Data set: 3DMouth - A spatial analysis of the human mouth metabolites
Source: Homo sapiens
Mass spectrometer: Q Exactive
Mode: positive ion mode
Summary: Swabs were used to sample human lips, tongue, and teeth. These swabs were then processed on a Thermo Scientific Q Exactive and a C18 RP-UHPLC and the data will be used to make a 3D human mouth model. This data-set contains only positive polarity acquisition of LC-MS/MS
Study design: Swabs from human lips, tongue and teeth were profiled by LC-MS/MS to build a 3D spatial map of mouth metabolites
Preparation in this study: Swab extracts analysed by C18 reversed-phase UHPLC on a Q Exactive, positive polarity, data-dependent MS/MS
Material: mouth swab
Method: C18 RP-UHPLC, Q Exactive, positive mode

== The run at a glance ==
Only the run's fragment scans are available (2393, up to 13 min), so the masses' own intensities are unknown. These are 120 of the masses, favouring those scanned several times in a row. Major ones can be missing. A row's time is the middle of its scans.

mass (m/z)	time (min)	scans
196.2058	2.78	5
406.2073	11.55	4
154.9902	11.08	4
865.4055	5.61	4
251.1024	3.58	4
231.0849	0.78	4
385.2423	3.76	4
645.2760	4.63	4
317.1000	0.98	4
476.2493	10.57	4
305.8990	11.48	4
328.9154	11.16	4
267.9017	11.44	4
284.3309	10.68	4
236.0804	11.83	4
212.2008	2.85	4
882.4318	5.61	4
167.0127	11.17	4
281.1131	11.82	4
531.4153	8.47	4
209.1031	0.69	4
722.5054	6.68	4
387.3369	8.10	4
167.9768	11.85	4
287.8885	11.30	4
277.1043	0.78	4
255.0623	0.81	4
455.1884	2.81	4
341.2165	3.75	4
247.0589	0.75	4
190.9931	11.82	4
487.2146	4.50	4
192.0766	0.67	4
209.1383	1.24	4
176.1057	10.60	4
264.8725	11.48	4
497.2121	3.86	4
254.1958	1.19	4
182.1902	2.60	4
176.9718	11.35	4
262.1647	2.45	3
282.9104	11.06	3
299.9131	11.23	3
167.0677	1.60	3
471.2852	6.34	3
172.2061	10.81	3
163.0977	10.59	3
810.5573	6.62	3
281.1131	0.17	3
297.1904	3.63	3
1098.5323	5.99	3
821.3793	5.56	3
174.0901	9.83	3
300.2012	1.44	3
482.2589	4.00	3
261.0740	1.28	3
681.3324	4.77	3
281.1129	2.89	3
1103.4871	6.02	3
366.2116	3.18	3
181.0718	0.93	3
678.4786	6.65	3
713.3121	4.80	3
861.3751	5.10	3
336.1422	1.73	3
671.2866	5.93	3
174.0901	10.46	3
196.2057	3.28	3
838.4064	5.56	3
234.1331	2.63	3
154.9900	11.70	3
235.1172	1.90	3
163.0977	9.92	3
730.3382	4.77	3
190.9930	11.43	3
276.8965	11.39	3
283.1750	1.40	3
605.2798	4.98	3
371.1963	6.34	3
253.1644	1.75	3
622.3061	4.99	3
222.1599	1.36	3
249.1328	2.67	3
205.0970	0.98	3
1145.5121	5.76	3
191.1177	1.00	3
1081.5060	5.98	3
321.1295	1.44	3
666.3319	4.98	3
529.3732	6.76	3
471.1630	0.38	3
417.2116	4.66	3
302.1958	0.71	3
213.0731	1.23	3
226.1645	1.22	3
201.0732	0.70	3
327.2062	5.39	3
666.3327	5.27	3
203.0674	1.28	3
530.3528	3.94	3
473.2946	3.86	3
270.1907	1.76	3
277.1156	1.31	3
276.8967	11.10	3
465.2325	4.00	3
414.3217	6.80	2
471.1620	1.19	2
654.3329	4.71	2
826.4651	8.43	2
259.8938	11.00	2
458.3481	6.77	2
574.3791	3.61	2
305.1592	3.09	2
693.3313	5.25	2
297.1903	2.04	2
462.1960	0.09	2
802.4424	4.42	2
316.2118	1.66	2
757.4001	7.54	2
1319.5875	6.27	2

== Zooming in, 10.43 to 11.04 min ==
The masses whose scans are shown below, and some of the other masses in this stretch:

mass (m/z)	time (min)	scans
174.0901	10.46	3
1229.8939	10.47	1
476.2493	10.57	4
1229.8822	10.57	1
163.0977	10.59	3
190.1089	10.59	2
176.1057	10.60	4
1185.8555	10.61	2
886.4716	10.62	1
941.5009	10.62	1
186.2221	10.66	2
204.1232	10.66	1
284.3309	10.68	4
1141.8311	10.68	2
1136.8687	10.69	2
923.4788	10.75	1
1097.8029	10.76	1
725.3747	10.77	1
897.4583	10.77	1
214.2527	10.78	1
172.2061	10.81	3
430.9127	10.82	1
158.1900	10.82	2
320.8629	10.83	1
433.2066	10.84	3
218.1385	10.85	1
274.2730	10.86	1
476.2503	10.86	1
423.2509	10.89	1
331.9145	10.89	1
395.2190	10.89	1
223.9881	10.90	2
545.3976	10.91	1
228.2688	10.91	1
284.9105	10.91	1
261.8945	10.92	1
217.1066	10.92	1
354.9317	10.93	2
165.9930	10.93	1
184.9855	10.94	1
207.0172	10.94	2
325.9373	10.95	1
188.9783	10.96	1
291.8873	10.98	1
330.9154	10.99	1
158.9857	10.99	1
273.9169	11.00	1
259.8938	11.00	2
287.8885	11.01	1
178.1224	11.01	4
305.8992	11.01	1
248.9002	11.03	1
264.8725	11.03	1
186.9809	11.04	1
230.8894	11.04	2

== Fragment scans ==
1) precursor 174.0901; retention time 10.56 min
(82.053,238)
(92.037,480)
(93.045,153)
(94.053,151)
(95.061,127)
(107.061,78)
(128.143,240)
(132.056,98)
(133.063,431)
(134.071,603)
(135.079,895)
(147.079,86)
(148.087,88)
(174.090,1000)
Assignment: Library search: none. Formula: undetermined.

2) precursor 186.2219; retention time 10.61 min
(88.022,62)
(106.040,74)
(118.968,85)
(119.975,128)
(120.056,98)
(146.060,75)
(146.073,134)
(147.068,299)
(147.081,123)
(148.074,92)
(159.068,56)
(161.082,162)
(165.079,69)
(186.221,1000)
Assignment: Ion formula probably C12H28N+. May be an in-source fragment.

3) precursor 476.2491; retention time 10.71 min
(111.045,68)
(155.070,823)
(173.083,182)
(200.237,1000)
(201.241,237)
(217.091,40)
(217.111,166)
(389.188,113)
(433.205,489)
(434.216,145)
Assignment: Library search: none. Tentative formulas, best first: C22H38NO10+ 0.31.

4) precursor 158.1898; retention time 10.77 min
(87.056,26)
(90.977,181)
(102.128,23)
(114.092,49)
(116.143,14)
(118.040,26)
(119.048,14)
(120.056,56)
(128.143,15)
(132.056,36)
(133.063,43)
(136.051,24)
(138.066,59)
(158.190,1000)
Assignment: Likely inorganic or metal-containing ion. A better scan would help confirm this. (p = 0.75)

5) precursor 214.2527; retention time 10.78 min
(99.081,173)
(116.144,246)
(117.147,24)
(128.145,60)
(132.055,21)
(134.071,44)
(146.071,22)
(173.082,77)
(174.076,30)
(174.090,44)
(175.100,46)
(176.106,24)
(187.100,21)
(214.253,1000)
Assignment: Ion formula probably C14H32N+. A better scan would help confirm this.

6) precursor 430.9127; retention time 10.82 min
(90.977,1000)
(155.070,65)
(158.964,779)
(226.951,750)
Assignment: Likely salt cluster ion. (p = 0.80)

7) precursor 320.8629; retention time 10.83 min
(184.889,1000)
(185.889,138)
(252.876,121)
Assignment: Likely inorganic or metal-containing ion. (p = 0.80)

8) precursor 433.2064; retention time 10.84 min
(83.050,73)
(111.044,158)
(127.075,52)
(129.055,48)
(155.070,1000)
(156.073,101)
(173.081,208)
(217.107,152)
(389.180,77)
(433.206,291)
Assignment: [M+H]+ of C20H32O10; best candidate, uncertain: 1,4,7,14,17,20-hexaoxacyclohexacosane-8,13,21,26-tetrone, O=C1CCCCC(=O)OCCOCCOC(=O)CCCCC(=O)OCCOCCO1. (p = 0.67).
Possible structures for C20H32O10 [M+H]+ (probability):
- 1,4,7,14,17,20-hexaoxacyclohexacosane-8,13,21,26-tetrone, O=C1CCCCC(=O)OCCOCCOC(=O)CCCCC(=O)OCCOCCO1: 0.67
- other: 0.33
Peak assignments:
- 83.050 = C5H7O+
- 111.044 = C6H7O2+
- 127.075 = C7H11O2+
- 129.055 = C6H9O3+
- 217.107 = C10H17O5+
- 389.180 = C18H29O9+ loss of C2H4O
- 433.206 = precursor

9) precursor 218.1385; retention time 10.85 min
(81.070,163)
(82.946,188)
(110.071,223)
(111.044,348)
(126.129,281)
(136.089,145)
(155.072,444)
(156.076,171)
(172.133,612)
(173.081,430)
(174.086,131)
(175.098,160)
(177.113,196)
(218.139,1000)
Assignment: Ion formula probably C10H20NO4+. (p = 0.85).
Peak assignments:
- 81.070 = C6H9+
- 111.044 = C6H7O2+
- 126.129 = C8H16N+ loss of C2H4O4
- 172.133 = C9H18NO2+ loss of CH2O2
- 175.098 = C8H15O4+ loss of C2H5N
- 177.113 = C8H17O4+ loss of C2H3N
- 218.139 = precursor

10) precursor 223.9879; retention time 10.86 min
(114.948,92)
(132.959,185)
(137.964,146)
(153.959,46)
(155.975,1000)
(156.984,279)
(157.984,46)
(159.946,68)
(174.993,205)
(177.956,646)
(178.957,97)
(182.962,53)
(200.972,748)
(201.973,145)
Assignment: Likely inorganic or metal-containing ion. (p = 0.80)

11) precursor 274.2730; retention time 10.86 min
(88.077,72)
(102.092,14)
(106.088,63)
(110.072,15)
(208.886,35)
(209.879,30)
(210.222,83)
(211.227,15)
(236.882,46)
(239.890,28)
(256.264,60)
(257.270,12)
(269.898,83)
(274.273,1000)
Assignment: Composition C16H36NO2+; not identified further. (p = 0.95).
Peak assignments:
- 210.222 = C14H28N+
- 256.264 = C16H34NO+ loss of H2O
- 274.273 = precursor

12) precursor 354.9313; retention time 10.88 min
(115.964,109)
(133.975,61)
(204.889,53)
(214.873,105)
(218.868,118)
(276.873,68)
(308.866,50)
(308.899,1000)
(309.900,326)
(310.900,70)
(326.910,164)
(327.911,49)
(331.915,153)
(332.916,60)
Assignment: Likely inorganic or metal-containing ion. (p = 0.80)

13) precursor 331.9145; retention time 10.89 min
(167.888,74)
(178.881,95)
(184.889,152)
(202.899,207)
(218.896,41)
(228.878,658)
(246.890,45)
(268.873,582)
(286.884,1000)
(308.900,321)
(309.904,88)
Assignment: Likely inorganic or metal-containing ion. (p = 0.80)

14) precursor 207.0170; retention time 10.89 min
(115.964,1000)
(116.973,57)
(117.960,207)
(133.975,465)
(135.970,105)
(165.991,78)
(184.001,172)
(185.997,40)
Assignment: Likely inorganic or metal-containing ion. (p = 0.80)

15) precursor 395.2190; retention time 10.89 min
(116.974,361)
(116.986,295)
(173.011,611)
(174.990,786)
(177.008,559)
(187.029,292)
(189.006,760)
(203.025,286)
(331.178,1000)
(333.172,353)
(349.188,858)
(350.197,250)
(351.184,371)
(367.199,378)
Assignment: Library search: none. Formula: undetermined. Losses from the precursor: CH3NO to 350.197.

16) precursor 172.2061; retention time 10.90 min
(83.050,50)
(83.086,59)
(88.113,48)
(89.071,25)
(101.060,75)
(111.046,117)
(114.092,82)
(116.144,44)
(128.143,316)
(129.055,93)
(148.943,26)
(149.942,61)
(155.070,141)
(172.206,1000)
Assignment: Ion formula probably C11H26N+. A better scan would help confirm this.

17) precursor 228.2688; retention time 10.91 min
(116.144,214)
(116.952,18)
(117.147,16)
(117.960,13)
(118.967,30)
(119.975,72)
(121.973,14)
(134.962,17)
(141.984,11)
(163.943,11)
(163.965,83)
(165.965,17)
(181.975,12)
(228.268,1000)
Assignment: Ion formula probably C15H34N+. A better scan would help confirm this. (p = 0.88).
Peak assignments:
- 116.144 = C7H18N+
- 228.268 = precursor

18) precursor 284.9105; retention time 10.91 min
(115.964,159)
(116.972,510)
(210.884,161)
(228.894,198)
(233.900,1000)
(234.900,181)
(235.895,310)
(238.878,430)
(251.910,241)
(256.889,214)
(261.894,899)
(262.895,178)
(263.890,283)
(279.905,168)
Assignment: Likely inorganic or metal-containing ion. (p = 0.80)

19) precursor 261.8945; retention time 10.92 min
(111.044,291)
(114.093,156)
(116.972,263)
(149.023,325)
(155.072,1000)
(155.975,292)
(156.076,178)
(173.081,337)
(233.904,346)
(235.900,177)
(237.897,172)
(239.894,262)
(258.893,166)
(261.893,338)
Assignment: Likely inorganic or metal-containing ion. (p = 0.80)

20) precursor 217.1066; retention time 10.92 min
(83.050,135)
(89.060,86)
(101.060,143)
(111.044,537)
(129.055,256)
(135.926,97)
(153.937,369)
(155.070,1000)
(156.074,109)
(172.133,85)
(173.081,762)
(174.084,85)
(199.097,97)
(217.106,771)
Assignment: Ion formula probably C10H17O5+. (p = 0.73).
Peak assignments:
- 83.050 = C5H7O+
- 89.060 = C4H9O2+
- 101.060 = C5H9O2+
- 111.044 = C6H7O2+
- 129.055 = C6H9O3+ loss of C4H8O2
- 199.097 = C10H15O4+ loss of H2O
- 217.106 = precursor

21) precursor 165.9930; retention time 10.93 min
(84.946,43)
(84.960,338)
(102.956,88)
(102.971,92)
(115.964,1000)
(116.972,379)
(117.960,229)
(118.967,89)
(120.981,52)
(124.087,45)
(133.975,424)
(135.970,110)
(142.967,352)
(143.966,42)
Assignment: Likely inorganic or metal-containing ion. (p = 0.80)

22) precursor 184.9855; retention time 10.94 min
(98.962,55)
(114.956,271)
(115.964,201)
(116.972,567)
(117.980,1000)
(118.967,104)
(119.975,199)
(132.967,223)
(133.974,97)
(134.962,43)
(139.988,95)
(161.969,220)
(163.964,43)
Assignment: Likely inorganic or metal-containing ion. (p = 0.80)

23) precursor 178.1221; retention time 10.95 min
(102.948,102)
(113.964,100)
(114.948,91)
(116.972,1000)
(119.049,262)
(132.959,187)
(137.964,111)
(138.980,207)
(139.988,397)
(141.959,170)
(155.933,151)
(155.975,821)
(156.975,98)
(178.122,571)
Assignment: Likely inorganic or metal-containing ion. (p = 0.80)

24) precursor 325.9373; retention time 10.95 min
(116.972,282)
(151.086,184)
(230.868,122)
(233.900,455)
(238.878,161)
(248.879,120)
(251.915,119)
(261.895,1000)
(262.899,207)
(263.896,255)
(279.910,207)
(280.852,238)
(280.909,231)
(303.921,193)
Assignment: Likely inorganic or metal-containing ion. (p = 0.80)

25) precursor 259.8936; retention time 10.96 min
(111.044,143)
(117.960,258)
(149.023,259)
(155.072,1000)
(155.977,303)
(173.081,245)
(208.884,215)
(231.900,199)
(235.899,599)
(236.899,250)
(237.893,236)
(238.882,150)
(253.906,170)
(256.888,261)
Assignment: Likely inorganic or metal-containing ion. (p = 0.80)

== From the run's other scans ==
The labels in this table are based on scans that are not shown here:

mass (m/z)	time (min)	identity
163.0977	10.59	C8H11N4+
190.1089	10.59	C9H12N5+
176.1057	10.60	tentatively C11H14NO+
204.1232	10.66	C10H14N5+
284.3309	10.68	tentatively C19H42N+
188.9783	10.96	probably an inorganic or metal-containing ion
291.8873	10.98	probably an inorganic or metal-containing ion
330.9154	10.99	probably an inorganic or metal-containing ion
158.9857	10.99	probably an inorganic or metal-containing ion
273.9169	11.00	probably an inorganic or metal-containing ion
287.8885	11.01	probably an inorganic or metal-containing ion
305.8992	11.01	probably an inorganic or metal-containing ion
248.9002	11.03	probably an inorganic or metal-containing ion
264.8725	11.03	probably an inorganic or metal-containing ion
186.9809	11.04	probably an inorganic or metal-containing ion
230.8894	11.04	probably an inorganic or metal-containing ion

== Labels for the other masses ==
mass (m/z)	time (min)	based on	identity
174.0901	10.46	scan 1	unknown
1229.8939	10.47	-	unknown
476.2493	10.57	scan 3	unknown
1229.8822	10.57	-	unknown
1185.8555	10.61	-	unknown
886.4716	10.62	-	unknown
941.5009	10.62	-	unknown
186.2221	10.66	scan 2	tentatively C12H28N+
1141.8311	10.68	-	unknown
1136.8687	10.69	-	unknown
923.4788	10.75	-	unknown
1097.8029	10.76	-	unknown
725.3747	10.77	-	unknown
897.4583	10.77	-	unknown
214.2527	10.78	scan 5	tentatively C14H32N+
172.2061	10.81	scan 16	tentatively C11H26N+
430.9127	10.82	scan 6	probably a salt cluster ion
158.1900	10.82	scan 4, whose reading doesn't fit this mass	unknown
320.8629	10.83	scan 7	probably an inorganic or metal-containing ion
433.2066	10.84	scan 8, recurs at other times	tentatively 1,4,7,14,17,20-hexaoxacyclohexacosane-8,13,21,26-tetrone, C20H32O10 [M+H]+, usually a lab contaminant (perhaps background, or a peak's tail)
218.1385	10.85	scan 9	tentatively C10H20NO4+
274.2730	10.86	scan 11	C16H36NO2+
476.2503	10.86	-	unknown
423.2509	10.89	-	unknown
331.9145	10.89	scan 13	probably an inorganic or metal-containing ion
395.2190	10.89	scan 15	unknown
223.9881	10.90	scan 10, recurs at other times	probably an inorganic or metal-containing ion (perhaps background, or a peak's tail)
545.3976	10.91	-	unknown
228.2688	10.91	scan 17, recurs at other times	tentatively C15H34N+ (perhaps background, or a peak's tail)
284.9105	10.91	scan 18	probably an inorganic or metal-containing ion
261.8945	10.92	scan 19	probably an inorganic or metal-containing ion
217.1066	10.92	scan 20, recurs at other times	tentatively C10H17O5+ (perhaps background, or a peak's tail)
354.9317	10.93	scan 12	probably an inorganic or metal-containing ion
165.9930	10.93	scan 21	probably an inorganic or metal-containing ion
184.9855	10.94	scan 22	probably an inorganic or metal-containing ion
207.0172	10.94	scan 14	probably an inorganic or metal-containing ion
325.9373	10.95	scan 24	probably an inorganic or metal-containing ion
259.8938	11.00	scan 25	probably an inorganic or metal-containing ion
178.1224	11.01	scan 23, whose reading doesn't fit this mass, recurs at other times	unknown (perhaps background, or a peak's tail)